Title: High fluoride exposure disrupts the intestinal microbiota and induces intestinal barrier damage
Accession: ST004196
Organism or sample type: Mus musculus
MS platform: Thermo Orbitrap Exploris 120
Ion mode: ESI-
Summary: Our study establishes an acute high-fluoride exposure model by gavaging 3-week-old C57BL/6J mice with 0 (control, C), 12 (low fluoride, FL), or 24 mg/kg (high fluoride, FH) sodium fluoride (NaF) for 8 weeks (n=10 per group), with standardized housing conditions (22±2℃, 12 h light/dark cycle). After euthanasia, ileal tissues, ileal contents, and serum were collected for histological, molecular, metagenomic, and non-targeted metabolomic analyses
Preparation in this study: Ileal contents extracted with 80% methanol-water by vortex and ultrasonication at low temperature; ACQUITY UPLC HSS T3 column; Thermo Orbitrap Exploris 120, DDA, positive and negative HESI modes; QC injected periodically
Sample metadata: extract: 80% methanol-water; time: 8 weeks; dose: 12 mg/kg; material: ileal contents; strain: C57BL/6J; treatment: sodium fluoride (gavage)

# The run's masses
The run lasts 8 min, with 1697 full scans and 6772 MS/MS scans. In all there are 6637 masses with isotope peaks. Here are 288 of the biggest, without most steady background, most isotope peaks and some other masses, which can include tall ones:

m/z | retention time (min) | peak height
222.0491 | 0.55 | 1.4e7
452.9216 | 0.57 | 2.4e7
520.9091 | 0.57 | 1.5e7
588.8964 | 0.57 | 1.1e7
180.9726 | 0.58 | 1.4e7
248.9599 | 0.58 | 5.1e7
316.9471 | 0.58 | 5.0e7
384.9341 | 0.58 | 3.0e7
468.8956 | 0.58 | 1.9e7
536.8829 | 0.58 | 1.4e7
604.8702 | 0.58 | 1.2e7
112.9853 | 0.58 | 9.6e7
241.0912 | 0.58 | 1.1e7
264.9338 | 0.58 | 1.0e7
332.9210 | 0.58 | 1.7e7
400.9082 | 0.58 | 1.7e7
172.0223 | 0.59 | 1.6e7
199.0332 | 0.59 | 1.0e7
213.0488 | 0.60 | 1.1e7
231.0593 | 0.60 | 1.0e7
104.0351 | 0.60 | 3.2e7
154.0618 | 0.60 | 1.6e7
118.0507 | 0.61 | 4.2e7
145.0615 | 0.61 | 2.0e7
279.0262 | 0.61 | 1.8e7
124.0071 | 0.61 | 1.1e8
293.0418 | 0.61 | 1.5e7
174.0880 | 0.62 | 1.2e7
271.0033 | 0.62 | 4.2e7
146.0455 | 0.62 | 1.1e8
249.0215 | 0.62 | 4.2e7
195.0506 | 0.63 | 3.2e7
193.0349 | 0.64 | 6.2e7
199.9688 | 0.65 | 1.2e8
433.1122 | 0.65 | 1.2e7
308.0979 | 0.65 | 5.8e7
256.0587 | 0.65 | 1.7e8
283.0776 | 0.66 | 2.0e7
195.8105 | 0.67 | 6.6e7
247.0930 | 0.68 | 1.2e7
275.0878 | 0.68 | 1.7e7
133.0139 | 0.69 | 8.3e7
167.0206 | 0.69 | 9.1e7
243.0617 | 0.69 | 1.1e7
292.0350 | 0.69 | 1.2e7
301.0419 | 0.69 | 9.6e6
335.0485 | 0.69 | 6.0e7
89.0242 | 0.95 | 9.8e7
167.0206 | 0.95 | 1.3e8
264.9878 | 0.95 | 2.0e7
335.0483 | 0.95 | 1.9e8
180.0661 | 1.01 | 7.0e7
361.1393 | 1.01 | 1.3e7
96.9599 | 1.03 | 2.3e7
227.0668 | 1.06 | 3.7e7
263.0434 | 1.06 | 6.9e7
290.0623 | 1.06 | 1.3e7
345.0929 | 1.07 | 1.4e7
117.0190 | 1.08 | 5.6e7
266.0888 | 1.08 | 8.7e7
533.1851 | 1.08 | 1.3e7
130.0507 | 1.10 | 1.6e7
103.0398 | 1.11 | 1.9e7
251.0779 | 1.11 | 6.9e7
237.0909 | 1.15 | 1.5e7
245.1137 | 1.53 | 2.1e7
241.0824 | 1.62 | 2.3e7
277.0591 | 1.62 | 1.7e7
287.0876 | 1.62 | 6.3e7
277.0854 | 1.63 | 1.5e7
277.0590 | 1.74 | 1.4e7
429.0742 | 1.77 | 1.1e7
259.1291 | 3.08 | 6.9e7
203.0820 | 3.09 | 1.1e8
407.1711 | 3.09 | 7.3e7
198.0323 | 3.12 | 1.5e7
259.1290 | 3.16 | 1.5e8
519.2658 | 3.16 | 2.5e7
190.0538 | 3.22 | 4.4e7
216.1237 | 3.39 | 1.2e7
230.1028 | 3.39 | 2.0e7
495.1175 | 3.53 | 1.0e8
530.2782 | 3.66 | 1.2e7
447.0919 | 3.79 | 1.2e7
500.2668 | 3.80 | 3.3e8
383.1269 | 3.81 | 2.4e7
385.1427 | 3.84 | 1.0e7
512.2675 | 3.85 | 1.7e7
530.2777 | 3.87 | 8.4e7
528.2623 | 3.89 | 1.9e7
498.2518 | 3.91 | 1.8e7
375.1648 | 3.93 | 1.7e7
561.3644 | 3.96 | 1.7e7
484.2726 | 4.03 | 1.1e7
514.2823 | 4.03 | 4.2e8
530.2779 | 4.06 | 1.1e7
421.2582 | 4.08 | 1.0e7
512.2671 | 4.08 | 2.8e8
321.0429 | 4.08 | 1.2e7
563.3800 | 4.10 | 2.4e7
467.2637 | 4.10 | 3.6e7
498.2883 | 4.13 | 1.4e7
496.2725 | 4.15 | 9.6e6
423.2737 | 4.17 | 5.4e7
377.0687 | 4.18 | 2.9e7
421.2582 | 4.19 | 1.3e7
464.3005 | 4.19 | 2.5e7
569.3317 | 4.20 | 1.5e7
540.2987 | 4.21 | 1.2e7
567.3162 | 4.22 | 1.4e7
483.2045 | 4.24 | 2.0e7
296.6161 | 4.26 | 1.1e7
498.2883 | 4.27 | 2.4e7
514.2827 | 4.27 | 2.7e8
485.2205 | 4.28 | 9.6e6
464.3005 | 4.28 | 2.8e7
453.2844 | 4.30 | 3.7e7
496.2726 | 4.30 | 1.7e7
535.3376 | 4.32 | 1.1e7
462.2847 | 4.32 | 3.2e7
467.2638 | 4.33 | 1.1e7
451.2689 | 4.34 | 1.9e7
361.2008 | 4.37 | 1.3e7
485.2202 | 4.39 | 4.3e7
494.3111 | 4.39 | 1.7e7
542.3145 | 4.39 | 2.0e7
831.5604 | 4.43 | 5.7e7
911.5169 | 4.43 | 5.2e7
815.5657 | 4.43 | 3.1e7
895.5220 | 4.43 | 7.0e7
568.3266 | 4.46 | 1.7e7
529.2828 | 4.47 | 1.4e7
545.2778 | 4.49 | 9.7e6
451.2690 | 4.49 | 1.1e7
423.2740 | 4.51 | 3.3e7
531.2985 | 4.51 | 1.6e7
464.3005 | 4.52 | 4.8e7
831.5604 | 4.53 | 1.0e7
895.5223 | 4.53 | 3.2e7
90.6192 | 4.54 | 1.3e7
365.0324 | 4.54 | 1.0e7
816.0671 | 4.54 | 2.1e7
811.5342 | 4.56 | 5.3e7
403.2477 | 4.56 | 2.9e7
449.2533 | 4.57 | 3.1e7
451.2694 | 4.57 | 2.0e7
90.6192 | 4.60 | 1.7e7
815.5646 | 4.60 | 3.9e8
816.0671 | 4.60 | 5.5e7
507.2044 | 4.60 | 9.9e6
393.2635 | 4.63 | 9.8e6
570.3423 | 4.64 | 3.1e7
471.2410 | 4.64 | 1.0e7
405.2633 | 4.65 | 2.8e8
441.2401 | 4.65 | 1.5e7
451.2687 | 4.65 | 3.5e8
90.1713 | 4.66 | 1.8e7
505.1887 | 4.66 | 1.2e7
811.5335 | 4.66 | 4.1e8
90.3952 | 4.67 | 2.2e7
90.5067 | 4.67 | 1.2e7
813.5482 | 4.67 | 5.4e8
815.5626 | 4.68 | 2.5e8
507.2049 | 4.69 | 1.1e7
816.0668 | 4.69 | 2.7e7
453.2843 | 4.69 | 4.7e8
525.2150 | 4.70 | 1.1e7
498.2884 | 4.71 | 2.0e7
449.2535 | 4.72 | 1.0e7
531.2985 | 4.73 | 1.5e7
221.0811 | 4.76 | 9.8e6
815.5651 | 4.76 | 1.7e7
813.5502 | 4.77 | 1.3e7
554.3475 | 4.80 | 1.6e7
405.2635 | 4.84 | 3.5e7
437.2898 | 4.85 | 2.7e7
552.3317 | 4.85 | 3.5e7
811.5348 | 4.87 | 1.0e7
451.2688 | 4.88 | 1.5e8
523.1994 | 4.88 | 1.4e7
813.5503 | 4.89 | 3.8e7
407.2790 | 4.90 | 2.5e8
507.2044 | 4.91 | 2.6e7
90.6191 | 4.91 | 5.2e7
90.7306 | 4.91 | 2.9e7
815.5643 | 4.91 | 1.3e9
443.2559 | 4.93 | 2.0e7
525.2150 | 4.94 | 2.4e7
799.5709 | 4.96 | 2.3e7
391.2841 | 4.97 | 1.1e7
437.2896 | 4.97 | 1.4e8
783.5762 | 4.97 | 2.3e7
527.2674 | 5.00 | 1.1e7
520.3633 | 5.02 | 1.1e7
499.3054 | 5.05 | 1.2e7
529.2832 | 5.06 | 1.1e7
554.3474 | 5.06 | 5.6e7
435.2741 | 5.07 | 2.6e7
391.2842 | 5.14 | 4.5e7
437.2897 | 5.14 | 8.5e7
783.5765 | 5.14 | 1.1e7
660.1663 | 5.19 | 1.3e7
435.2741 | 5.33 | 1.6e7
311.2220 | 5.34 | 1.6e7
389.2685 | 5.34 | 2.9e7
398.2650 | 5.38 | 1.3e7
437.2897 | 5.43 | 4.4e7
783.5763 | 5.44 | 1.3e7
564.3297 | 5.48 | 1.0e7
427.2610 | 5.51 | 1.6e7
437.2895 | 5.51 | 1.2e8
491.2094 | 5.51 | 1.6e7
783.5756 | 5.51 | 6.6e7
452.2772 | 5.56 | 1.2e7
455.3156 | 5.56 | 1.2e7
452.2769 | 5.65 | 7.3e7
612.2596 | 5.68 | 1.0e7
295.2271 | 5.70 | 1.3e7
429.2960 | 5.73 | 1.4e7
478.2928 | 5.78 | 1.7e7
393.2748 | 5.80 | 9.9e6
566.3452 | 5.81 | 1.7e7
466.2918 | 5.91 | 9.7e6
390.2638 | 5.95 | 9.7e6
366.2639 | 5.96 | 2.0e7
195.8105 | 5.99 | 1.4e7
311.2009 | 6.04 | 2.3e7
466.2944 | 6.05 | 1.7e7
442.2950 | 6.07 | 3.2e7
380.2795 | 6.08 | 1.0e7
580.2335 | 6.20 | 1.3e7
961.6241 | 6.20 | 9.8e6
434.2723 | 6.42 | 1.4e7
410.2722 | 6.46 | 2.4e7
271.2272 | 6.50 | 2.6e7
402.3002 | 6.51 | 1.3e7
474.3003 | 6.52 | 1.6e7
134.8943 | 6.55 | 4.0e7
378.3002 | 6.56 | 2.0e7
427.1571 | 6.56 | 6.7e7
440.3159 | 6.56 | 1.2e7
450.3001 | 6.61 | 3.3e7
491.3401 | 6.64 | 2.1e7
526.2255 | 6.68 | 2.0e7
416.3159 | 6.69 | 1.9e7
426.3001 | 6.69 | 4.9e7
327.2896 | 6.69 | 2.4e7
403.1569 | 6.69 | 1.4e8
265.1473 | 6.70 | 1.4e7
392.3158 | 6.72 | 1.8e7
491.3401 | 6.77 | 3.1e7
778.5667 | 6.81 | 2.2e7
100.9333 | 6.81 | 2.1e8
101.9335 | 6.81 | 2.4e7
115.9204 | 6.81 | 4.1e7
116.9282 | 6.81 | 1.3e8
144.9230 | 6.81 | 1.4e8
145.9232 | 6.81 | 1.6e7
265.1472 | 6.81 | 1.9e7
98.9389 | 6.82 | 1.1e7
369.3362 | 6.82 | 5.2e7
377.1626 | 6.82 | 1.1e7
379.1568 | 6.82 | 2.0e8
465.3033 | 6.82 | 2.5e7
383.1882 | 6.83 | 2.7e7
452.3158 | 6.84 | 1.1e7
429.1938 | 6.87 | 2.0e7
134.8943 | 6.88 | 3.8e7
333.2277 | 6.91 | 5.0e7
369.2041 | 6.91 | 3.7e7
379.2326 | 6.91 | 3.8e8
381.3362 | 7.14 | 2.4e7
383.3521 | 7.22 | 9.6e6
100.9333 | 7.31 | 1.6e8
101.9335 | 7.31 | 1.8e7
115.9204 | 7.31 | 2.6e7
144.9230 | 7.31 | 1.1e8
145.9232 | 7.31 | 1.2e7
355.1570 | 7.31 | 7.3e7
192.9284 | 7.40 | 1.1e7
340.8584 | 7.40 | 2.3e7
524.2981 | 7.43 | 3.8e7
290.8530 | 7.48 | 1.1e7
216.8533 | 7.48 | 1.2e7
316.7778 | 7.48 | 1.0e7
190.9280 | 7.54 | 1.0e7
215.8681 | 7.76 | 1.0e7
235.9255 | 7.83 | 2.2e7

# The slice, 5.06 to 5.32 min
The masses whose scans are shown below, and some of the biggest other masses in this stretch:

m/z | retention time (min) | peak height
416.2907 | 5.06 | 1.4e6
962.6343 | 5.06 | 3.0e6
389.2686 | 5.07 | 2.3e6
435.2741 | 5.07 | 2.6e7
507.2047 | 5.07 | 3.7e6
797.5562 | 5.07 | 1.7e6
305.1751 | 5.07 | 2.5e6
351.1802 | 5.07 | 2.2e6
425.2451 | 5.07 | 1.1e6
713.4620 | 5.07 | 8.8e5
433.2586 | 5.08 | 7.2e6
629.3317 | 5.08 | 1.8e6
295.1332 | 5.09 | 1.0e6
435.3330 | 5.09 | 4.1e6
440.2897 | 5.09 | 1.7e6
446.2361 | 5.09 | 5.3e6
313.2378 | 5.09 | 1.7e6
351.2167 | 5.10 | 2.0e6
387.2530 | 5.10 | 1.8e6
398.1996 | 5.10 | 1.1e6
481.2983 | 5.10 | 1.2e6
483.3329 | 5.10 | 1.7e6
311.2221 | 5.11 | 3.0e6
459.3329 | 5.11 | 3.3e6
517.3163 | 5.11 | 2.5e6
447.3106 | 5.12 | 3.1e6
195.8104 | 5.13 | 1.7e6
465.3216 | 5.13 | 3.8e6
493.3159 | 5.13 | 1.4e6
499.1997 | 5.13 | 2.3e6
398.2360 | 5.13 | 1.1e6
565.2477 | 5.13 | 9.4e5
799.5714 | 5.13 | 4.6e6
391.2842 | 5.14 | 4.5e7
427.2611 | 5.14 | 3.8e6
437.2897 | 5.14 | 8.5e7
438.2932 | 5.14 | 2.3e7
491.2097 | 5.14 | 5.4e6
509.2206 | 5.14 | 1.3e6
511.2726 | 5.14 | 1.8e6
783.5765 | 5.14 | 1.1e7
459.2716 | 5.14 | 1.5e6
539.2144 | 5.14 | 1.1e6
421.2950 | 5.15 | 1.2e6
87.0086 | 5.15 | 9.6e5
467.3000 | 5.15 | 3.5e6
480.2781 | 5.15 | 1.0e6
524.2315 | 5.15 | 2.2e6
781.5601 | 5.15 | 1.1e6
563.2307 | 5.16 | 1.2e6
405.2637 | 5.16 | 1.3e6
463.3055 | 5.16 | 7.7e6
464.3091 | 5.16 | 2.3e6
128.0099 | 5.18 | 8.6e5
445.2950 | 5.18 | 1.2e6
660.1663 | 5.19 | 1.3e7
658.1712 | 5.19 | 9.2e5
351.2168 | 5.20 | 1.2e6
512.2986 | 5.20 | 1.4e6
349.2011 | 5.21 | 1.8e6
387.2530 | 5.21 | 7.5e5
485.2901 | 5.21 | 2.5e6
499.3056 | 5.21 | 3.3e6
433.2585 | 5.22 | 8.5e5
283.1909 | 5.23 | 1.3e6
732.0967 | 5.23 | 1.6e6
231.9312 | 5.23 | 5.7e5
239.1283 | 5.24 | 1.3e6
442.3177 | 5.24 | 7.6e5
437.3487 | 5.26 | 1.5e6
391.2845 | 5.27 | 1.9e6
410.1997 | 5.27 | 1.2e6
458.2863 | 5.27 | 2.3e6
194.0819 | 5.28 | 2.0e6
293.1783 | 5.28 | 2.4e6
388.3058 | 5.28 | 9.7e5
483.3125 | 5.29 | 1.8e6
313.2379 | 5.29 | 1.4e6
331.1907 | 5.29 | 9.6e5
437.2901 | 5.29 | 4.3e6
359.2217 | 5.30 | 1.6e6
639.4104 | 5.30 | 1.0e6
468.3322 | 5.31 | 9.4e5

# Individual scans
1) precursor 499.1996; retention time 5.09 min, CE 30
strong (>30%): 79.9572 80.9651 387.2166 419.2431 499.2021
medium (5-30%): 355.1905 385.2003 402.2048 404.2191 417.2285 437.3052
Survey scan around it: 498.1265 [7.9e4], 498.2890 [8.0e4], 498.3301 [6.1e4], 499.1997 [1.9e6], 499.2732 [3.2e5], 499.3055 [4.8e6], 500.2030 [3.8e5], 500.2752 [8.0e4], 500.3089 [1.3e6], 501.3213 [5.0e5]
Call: Likely formula C24H36O9S ([M-H]-, ion C24H35O9S-). The spectrum may be mixed.
Assigned peaks:
  m/z 80.9651 HO3S-
  m/z 355.1905 C22H27O4-
  m/z 385.2003 C23H29O5-
  m/z 387.2166 C23H31O5- loss of CH4O4S
  m/z 402.2048 C23H30O6-•
  m/z 404.2191 C23H32O6-•
  m/z 417.2285 C24H33O6- loss of H2O3S
  m/z 419.2431 C24H35O6- loss of SO3
  m/z 499.2021 C24H35O9S- (precursor)

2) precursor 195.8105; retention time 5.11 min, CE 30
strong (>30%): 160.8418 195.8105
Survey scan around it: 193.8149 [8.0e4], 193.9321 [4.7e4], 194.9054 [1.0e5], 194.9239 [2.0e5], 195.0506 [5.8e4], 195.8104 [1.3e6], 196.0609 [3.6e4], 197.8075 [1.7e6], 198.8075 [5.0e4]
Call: Likely inorganic or metal-containing ion. This scan alone may not settle the call.

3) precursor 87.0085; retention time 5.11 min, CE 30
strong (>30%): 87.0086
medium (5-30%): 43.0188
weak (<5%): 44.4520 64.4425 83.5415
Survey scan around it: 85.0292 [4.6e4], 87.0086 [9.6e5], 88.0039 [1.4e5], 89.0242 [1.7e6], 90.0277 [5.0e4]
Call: Composition C3H3O3-; not identified further. This scan alone may not settle the call.
Assigned peaks:
  m/z 43.0188 C2H3O- loss of CO2
  m/z 87.0086 C3H3O3- (precursor)

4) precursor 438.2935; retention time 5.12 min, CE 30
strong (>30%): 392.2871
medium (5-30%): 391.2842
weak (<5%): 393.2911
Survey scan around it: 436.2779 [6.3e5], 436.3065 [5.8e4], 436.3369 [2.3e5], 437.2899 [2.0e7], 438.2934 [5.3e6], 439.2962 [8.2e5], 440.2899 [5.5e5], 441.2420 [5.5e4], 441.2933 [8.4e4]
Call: Composition C25H41O6-; not identified further. What was isolated is the M+1 isotope of that ion.

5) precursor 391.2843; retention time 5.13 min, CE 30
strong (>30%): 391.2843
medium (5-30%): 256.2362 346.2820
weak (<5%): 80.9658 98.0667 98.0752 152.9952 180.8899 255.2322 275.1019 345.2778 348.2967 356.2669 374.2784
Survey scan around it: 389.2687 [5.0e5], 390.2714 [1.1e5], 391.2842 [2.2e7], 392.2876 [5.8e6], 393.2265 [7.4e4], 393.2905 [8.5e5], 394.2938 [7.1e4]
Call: Best ion formula, uncertain: C24H39O4-. May be an in-source fragment.

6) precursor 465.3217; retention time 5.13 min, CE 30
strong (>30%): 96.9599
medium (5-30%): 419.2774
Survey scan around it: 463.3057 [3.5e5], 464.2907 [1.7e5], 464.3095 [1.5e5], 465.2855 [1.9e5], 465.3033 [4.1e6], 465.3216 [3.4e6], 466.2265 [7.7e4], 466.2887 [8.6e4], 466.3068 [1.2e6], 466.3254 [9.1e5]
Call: Best ion formula, uncertain: C27H45O6-. This scan alone may not settle the call. The spectrum may be mixed.

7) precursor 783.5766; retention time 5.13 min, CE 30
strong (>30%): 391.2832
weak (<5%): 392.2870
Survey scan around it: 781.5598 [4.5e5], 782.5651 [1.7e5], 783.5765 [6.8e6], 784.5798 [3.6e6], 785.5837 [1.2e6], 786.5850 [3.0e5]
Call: Comes out with scan 5, and the two masses fit one molecule, C24H40O4, as [M-H]- there and [2M-H]- here. So this ion is probably C48H79O8-.

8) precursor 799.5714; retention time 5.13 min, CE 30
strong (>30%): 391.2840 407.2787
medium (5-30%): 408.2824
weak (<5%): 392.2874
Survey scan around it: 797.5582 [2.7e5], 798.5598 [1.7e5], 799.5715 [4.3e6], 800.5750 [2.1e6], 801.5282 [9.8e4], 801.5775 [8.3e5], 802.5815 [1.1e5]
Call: Best ion formula, uncertain: C48H79O9-.
Assigned peaks:
  m/z 391.2840 C24H39O4-
  m/z 407.2787 C24H39O5-

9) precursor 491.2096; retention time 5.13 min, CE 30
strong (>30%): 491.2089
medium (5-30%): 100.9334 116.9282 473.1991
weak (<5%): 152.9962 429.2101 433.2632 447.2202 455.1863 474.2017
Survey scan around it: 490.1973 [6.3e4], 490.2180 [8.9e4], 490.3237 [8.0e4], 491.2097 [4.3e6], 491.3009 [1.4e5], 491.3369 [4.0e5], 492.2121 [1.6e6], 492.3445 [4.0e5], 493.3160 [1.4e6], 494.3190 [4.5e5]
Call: Precursor loses H2O to 473.1991, CO2 to 447.2202. Ranked ion formulas (unconfirmed): C26H35O7S- 0.46.

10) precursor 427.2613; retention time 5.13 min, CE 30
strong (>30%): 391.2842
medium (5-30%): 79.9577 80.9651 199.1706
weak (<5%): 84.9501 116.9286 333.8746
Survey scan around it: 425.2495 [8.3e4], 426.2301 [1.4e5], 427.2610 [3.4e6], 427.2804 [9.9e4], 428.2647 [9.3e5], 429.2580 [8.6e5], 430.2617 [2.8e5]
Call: Comes out with scan 5, and the two masses fit one molecule, C24H40O4, as [M-H]- there and [M+Cl]- here. [M+Cl]- of C24H40O4; a weak lead is ChenoDeoxyCholic acid, CC(CCC(=O)O)C1CCC2C3C(O)CC4CC(O)CCC4(C)C3CCC12C or something close to it.
Structure candidates for C24H40O4 [M+Cl]-, most likely first:
  ChenoDeoxyCholic acid, CC(CCC(=O)O)C1CCC2C3C(O)CC4CC(O)CCC4(C)C3CCC12C: 0.17
  Deoxycholic acid, CC(CCC(=O)O)C1CCC2C3CCC4CC(O)CCC4(C)C3CC(O)C12C: 0.12
  Hyodeoxycholic acid, CC(CCC(=O)O)C1CCC2C3CC(O)C4CC(O)CCC4(C)C3CCC12C: 0.04
  none of these: 0.67
Assigned peaks:
  m/z 199.1706 C12H23O2-
  m/z 391.2842 C24H39O4- loss of HCl

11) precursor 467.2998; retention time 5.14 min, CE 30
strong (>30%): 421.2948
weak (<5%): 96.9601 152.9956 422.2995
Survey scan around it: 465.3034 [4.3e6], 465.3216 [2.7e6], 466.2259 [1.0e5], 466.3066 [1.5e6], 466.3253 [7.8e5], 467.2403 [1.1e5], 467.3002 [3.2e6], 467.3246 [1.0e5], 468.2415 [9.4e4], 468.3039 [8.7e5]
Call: Best ion formula, uncertain: C26H43O7-. Class: Steroids and steroid derivatives.
Assigned peaks:
  m/z 421.2948 C25H41O5- loss of CH2O2

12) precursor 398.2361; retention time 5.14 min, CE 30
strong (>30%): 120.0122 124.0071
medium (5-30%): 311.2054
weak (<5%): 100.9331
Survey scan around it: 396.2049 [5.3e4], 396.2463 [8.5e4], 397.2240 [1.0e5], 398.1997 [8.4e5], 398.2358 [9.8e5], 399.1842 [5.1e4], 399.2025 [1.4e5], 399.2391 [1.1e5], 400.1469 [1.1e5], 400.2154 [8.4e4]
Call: Ranked ion formulas (unconfirmed): C21H36NO4S- 0.69. The first would be C21H37NO4S as [M-H]-. If C21H36NO4S-: fragment formulas: 124.0071 C2H6NO3S-, 120.0122 C3H6NO2S-.

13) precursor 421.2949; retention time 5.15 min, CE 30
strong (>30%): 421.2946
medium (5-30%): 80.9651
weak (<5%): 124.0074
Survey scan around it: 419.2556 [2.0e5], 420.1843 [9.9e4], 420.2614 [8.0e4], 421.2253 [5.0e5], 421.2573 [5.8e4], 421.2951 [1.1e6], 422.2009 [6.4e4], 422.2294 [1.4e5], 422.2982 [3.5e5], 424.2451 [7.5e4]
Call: Elutes with scan 11, whose fragments include this mass, so it may be a piece broken off in the ion source. Without that clue: Best ion formula, uncertain: C25H41O5-. This ion alone may not settle the call.

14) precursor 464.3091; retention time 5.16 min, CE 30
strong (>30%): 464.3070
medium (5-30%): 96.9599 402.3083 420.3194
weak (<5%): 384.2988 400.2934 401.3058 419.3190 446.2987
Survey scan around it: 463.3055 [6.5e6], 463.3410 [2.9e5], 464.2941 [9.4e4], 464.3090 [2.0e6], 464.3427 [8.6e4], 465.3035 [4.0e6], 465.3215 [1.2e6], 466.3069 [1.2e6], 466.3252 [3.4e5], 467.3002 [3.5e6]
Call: Composition C27H43O6-; not identified further. What was isolated is the M+1 isotope of that ion.

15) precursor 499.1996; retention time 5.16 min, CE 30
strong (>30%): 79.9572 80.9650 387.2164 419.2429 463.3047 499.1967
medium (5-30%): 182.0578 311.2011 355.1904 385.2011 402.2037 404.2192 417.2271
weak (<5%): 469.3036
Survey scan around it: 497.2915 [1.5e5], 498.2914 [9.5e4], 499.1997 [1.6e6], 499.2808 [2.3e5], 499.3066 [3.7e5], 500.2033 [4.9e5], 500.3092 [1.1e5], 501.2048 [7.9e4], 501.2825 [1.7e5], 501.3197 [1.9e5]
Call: Likely formula C24H36O9S ([M-H]-, ion C24H35O9S-).
Assigned peaks:
  m/z 80.9650 HO3S-
  m/z 311.2011 C21H27O2- loss of C3H8O7S
  m/z 355.1904 C22H27O4-
  m/z 385.2011 C23H29O5-
  m/z 387.2164 C23H31O5- loss of CH4O4S
  m/z 402.2037 C23H30O6-•
  m/z 404.2192 C23H32O6-•
  m/z 417.2271 C24H33O6- loss of H2O3S
  m/z 419.2429 C24H35O6- loss of SO3
  m/z 499.1967 C24H35O9S- (precursor)

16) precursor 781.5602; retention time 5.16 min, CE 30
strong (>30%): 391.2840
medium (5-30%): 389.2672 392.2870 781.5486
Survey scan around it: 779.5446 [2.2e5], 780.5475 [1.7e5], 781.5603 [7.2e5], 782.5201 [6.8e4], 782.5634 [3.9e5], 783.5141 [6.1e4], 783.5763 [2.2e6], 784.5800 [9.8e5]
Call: Likely formula C48H78O8 ([M-H]-, ion C48H77O8-). Class: Steroids and steroid derivatives.
Structure candidates for C48H78O8 [M-H]-, most likely first:
  CC(CCC(=O)OC1CCC2(C)C(C1)CC(O)C1C2CC(O)C2(C)C(C(C)CCC(=O)O)CCC12)C1CCC2C3C(O)CC4CC(O)CCC4(C)C3CCC12C: 0.13
  CC(CCC(=O)O)C1CCC2C3C(O)CC4CC(OC(=O)CCC(C)C5CCC6C7C(O)CC8CC(O)CCC8(C)C7CC(O)C56C)CCC4(C)C3CCC12C: 0.11
  CC(CCC(=O)OC1CCC2(C)C(C1)CC(O)C1C2CC(O)C2(C)C(C(C)CCC(=O)O)CCC12)C1CCC2C3CCC4CC(O)CCC4(C)C3CC(O)C12C: 0.06
  none of these: 0.70
Assigned peaks:
  m/z 391.2840 C24H39O4-

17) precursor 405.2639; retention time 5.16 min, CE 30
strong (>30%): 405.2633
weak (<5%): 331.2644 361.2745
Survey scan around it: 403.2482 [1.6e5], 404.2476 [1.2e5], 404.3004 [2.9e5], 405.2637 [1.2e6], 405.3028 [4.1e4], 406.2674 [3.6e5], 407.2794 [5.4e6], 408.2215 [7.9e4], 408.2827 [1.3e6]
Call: Composition C24H37O5-; not identified further. This scan alone may not settle the call.
Assigned peaks:
  m/z 331.2644 C22H35O2- loss of C2H2O3
  m/z 361.2745 C23H37O3- loss of CO2
  m/z 405.2633 C24H37O5- (precursor)

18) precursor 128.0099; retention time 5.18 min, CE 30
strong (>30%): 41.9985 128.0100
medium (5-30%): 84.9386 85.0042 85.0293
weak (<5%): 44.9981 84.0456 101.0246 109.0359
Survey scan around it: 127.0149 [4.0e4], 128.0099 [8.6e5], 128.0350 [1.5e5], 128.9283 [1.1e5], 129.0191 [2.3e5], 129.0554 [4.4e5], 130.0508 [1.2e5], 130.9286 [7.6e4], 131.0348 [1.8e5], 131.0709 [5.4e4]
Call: Composition C3H2N3O3-; not identified further.
Assigned peaks:
  m/z 41.9985 CNO- loss of C2H2N2O2
  m/z 44.9981 CHO2- loss of C2HN3O
  m/z 85.0042 C2HN2O2- loss of HNCO
  m/z 128.0100 C3H2N3O3- (precursor)

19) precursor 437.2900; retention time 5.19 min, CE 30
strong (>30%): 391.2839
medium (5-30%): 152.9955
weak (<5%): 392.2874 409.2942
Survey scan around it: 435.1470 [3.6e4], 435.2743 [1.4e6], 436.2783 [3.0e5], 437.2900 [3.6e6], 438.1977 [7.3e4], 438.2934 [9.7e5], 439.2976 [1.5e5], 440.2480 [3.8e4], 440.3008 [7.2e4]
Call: Appears at about the same time as scan 10, and the two masses fit one molecule, C24H40O4, as [M+Cl]- there and [M+HCOO]- here. The ion is then C25H41O6-.
Assigned peaks:
  m/z 391.2839 C24H39O4- loss of CH2O2

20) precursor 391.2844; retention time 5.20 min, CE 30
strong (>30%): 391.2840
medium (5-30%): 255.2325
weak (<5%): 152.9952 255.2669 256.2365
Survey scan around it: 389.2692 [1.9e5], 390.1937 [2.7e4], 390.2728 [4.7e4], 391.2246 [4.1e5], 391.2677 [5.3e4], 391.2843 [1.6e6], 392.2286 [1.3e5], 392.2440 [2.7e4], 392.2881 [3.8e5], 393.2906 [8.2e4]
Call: Comes out with scan 10, and together they fit one molecule, C24H40O4, as [M+Cl]- there and [M-H]- here. So this ion is probably C24H39O4-.
Assigned peaks:
  m/z 255.2325 C16H31O2- loss of C8H8O2
  m/z 391.2840 C24H39O4- (precursor)

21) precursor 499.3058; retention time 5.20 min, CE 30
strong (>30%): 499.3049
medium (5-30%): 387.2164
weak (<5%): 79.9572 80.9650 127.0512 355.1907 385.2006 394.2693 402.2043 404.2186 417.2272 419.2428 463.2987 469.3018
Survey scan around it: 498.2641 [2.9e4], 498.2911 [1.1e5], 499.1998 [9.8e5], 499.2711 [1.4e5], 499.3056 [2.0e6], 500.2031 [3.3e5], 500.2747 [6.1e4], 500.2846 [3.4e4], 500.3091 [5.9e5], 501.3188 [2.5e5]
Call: Composition C30H43O6-; not identified further. This scan alone may not settle the call.
Assigned peaks:
  m/z 355.1907 C22H27O4- loss of C8H16O2
  m/z 385.2006 C23H29O5- loss of C7H14O
  m/z 387.2164 C23H31O5- loss of C7H12O
  m/z 404.2186 C23H32O6-•
  m/z 417.2272 C24H33O6- loss of C6H10
  m/z 419.2428 C24H35O6- loss of C6H8
  m/z 499.3049 C30H43O6- (precursor)

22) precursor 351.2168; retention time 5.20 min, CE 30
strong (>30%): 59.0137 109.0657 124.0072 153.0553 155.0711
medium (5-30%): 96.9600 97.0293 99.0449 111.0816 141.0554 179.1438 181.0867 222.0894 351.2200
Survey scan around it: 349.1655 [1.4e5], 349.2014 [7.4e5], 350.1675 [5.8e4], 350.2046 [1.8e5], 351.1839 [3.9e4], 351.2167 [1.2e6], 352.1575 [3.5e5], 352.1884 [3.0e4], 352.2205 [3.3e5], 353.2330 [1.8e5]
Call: Composition C20H31O5-; not identified further.
Assigned peaks:
  m/z 59.0137 C2H3O2-
  m/z 97.0293 C5H5O2-
  m/z 99.0449 C5H7O2-
  m/z 109.0657 C7H9O-
  m/z 111.0816 C7H11O-
  m/z 141.0554 C7H9O3-
  m/z 153.0553 C8H9O3- loss of C12H22O2
  m/z 155.0711 C8H11O3- loss of C12H20O2
  m/z 179.1438 C12H19O- loss of C8H12O4
  m/z 181.0867 C10H13O3- loss of C10H18O2
  m/z 222.0894 C12H14O4-•
  m/z 351.2200 C20H31O5- (precursor)

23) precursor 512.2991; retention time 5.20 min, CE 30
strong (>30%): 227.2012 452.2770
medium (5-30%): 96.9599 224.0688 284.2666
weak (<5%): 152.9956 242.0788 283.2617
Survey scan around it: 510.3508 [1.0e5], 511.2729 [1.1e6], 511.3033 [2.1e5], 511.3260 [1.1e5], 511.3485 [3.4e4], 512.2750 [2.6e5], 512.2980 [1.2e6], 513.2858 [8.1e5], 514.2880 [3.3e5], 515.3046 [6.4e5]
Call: Level 3: LPC 14:0 | C22H46NO7P | [M+HCOO]-. The spectrum gives chain length, not branching or attachment site.
Assigned peaks:
  m/z 224.0688 C7H15NO5P-
  m/z 227.2012 C14H27O2-
  m/z 452.2770 C21H43NO7P- loss of C2H4O2

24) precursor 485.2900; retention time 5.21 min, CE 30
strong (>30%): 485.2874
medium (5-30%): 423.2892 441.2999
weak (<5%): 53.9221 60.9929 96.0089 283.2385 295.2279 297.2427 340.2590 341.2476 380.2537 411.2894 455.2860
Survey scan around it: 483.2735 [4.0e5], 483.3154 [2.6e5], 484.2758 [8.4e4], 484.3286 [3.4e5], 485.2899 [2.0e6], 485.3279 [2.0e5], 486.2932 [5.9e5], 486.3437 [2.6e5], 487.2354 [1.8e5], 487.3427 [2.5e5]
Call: Likely formula C29H42O6 ([M-H]-, ion C29H41O6-).
Assigned peaks:
  m/z 60.9929 CHO3-
  m/z 295.2279 C18H31O3- loss of C11H10O3
  m/z 297.2427 C18H33O3- loss of C11H8O3
  m/z 341.2476 C23H33O2- loss of C6H8O4
  m/z 411.2894 C27H39O3- loss of C2H2O3
  m/z 423.2892 C28H39O3- loss of CH2O3
  m/z 441.2999 C28H41O4- loss of CO2
  m/z 485.2874 C29H41O6- (precursor)

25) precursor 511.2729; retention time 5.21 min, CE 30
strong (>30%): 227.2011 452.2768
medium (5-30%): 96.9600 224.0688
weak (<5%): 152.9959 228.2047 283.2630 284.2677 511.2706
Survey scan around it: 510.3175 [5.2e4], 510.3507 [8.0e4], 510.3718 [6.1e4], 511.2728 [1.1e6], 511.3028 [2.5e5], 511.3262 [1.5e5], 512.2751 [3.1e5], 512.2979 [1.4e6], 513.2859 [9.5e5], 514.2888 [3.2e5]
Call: Ranked ion formulas (unconfirmed): C27H43O7S- 0.26.

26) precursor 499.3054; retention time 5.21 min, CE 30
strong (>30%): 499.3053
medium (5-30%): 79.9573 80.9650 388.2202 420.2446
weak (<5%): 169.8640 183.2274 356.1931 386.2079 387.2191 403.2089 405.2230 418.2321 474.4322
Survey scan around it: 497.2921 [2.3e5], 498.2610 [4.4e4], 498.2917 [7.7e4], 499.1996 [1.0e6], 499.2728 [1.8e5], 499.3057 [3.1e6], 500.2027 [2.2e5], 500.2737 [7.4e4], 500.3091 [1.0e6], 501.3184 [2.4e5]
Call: Composition C30H43O6-; not identified further. This scan alone may not settle the call.

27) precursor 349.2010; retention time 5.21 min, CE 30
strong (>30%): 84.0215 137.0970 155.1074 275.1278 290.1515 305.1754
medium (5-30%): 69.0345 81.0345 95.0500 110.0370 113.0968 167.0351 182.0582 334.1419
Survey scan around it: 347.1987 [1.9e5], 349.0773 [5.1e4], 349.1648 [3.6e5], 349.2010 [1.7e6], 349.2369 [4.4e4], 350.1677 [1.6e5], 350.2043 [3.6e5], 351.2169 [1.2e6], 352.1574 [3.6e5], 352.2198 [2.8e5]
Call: Likely formula C20H30O5 ([M-H]-, ion C20H29O5-).
Assigned peaks:
  m/z 69.0345 C4H5O-
  m/z 81.0345 C5H5O-
  m/z 95.0500 C6H7O-
  m/z 110.0370 C6H6O2-•
  m/z 113.0968 C7H13O-
  m/z 137.0970 C9H13O-
  m/z 155.1074 C9H15O2- loss of C11H14O3
  m/z 167.0351 C8H7O4- loss of C12H22O
  m/z 182.0582 C9H10O4-•
  m/z 275.1278 C16H19O4- loss of C4H10O
  m/z 290.1515 C17H22O4-•
  m/z 305.1754 C18H25O4- loss of C2H4O

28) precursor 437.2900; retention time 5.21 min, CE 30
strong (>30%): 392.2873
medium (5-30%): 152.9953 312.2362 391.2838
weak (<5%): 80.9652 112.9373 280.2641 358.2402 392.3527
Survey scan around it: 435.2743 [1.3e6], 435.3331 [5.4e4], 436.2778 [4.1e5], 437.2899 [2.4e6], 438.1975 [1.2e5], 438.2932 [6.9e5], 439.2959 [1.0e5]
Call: Elutes with scan 10, and the two masses fit one molecule, C24H40O4, as [M+Cl]- there and [M+HCOO]- here. That would make the ion C25H41O6-.

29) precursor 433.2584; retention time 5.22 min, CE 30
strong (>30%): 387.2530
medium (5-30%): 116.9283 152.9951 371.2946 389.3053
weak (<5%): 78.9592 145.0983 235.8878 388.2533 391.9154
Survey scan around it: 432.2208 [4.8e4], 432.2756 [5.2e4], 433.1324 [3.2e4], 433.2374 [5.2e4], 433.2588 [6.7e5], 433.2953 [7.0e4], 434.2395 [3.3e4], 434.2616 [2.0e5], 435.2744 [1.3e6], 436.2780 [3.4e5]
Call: Best ion formula, uncertain: C25H37O6-. This ion alone may not settle the call.
Assigned peaks:
  m/z 387.2530 C24H35O4- loss of CH2O2

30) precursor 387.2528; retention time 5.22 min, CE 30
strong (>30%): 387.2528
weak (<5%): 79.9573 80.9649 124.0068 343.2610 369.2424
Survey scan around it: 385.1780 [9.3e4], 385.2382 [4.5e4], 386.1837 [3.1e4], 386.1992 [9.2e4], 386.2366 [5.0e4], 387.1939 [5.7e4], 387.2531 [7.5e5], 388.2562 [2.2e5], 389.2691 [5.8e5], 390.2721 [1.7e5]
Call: Comes out with scan 29, which has this ion among its fragments, so it may be a piece broken off in the ion source. Going by this scan only: Best ion formula, uncertain: C24H35O4-.

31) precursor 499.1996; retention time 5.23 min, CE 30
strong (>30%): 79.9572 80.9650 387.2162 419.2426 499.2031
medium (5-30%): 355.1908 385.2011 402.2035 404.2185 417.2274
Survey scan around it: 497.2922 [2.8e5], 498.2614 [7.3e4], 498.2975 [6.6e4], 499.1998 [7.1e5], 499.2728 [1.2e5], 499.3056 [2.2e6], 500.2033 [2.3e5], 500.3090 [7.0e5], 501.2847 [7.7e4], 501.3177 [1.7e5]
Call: Likely formula C24H36O9S ([M-H]-, ion C24H35O9S-). The spectrum may be mixed.
Assigned peaks:
  m/z 80.9650 HO3S-
  m/z 355.1908 C22H27O4-
  m/z 385.2011 C23H29O5-
  m/z 387.2162 C23H31O5- loss of CH4O4S
  m/z 402.2035 C23H30O6-•
  m/z 404.2185 C23H32O6-•
  m/z 417.2274 C24H33O6- loss of H2O3S
  m/z 419.2426 C24H35O6- loss of SO3
  m/z 499.2031 C24H35O9S- (precursor)

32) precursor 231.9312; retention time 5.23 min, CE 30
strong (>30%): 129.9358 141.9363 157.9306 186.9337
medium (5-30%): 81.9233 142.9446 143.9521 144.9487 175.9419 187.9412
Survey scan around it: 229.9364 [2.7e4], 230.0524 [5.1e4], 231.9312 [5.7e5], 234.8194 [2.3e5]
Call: Likely inorganic or metal-containing ion.

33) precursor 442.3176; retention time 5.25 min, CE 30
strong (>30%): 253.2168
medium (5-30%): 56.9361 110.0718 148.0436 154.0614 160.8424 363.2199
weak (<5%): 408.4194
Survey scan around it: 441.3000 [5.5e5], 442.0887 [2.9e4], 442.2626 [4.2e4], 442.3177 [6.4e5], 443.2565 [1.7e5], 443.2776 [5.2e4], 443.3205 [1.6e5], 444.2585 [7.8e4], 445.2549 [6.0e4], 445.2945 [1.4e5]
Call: Ranked ion formulas (unconfirmed): C24H44NO6- 0.08.

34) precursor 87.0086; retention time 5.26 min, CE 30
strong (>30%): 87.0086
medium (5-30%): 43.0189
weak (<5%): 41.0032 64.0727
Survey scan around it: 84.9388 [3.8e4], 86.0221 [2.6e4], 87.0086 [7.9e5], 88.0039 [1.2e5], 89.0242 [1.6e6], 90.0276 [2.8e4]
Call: Composition C3H3O3-; not identified further.
Assigned peaks:
  m/z 41.0032 C2HO- loss of CH2O2
  m/z 43.0189 C2H3O- loss of CO2
  m/z 87.0086 C3H3O3- (precursor)

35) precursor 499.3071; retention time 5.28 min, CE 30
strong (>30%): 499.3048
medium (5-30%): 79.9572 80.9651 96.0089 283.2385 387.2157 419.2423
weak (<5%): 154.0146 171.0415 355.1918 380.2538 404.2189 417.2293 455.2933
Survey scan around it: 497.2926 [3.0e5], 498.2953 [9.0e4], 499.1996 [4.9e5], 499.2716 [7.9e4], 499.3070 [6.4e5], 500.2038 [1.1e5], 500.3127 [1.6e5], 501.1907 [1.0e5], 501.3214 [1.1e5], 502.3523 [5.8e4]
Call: No confident match or formula.

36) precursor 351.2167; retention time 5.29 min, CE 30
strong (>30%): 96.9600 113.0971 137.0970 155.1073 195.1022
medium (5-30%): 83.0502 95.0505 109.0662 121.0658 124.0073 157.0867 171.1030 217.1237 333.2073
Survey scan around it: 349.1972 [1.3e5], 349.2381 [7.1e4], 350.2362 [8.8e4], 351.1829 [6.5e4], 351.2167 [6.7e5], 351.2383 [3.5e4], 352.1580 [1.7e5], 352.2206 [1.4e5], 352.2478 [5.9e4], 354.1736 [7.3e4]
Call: Composition C20H31O5-; not identified further.
Assigned peaks:
  m/z 83.0502 C5H7O-
  m/z 95.0505 C6H7O-
  m/z 109.0662 C7H9O-
  m/z 113.0971 C7H13O-
  m/z 121.0658 C8H9O-
  m/z 137.0970 C9H13O-
  m/z 155.1073 C9H15O2- loss of C11H16O3
  m/z 157.0867 C8H13O3- loss of C12H18O2
  m/z 171.1030 C9H15O3- loss of C11H16O2
  m/z 195.1022 C11H15O3- loss of C9H16O2
  m/z 217.1237 C14H17O2- loss of C6H14O3
  m/z 333.2073 C20H29O4- loss of H2O

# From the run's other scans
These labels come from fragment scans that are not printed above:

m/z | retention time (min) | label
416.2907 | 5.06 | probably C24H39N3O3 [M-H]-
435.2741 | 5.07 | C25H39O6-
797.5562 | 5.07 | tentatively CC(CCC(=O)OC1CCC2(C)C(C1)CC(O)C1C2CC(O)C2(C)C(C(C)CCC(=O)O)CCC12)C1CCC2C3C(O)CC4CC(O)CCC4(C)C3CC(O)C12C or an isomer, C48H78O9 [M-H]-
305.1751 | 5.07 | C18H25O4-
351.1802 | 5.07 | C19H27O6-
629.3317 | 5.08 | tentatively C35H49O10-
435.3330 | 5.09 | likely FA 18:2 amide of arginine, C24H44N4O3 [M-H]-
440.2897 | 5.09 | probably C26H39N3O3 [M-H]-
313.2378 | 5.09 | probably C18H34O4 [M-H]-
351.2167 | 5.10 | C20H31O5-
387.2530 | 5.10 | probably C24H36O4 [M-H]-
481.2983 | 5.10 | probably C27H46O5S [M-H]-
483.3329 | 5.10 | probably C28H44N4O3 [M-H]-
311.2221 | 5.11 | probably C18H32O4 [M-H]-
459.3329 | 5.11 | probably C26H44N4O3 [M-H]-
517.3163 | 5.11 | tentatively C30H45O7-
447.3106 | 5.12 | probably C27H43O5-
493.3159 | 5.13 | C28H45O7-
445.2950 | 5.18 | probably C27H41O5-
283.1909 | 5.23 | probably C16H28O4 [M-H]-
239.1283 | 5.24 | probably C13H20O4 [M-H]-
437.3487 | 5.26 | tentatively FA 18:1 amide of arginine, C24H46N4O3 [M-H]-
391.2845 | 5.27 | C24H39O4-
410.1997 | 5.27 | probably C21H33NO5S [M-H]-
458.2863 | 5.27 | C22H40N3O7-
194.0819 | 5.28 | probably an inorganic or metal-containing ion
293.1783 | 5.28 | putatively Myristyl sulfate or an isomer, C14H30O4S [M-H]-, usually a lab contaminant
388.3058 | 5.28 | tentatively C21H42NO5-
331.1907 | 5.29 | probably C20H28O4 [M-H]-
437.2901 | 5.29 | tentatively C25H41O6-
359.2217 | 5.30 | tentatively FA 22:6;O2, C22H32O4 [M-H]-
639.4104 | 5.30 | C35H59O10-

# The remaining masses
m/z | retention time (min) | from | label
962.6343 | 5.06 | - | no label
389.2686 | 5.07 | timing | probably [M-H]- of the molecule that gives 435.2741 (C24H38O4)
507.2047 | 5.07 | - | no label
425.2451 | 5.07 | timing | probably [M+Cl]- of the molecule that gives 435.2741 (C24H38O4)
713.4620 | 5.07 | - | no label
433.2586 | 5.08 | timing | probably [M+HCOO]- of the molecule that gives 387.2530 (C24H36O4)
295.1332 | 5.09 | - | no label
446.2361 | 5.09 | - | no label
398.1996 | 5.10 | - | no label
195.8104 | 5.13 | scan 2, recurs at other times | probably an inorganic or metal-containing ion (perhaps background, or a peak's tail)
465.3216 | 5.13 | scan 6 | tentatively C27H45O6- (the spectrum may be mixed)
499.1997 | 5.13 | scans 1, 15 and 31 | probably C24H36O9S [M-H]- (the spectrum may be mixed)
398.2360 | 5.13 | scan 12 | no label
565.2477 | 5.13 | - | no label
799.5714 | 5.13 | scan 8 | tentatively C48H79O9-
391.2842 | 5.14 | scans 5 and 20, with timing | probably [M-H]- of the molecule that gives 427.2611 (tentatively ChenoDeoxyCholic acid or an isomer)
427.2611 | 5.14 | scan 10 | tentatively ChenoDeoxyCholic acid or an isomer, C24H40O4 [M+Cl]-
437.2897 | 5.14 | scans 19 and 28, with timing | probably [M+HCOO]- of the molecule that gives 427.2611 (tentatively ChenoDeoxyCholic acid or an isomer)
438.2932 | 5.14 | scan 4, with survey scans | probably an isotope peak of 437.2897
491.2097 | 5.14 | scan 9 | no label
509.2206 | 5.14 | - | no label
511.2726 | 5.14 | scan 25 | no label
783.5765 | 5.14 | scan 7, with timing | probably [2M-H]- of the molecule that gives 427.2611 (tentatively ChenoDeoxyCholic acid or an isomer)
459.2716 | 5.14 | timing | probably [M-H+HCOONa]- of the molecule that gives 427.2611 (tentatively ChenoDeoxyCholic acid or an isomer)
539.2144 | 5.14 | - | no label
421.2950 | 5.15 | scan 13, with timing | C25H41O5-, probably an in-source fragment of the molecule that gives 467.3000 (tentatively C26H43O7-)
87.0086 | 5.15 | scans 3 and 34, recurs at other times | probably C3H3O3- (perhaps background, or a peak's tail)
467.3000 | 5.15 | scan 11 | tentatively C26H43O7-
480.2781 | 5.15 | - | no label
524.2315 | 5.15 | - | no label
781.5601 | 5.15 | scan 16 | probably C48H78O8 [M-H]-
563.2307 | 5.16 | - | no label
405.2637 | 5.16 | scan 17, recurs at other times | probably C24H37O5- (perhaps background, or a peak's tail)
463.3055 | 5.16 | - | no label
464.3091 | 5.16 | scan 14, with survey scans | probably an isotope peak of 463.3055
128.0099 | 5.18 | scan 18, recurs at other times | C3H2N3O3- (perhaps background, or a peak's tail)
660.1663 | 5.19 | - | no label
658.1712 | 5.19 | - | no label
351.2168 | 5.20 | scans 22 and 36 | C20H31O5-
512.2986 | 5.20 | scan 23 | LPC 14:0, C22H46NO7P [M+HCOO]-
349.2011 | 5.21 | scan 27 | probably C20H30O5 [M-H]-
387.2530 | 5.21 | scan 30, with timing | C24H35O4-, probably an in-source fragment of the molecule that gives 433.2585 (tentatively C25H37O6-)
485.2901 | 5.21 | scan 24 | probably C29H42O6 [M-H]-
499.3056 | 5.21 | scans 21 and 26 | probably C30H43O6-
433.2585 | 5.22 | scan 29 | tentatively C25H37O6-
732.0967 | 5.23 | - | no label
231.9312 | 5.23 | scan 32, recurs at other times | probably an inorganic or metal-containing ion (perhaps background, or a peak's tail)
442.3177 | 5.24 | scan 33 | no label
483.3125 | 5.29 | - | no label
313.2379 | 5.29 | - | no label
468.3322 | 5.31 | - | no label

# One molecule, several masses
- At 5.07 min, 3 masses probably come from one molecule, C24H38O4: 435.2741 [M+HCOO]-, 389.2686 [M-H]- and 425.2451 [M+Cl]-.
- At 5.10 min, 2 masses probably come from one molecule, C24H36O4: 387.2530 [M-H]- and 433.2586 [M+HCOO]-.
- At 5.14 min, 5 masses probably come from one molecule, tentatively ChenoDeoxyCholic acid or an isomer (C24H40O4): 427.2611 [M+Cl]-, 391.2842 [M-H]-, 437.2897 [M+HCOO]-, 459.2716 [M-H+HCOONa]- and 783.5765 [2M-H]-.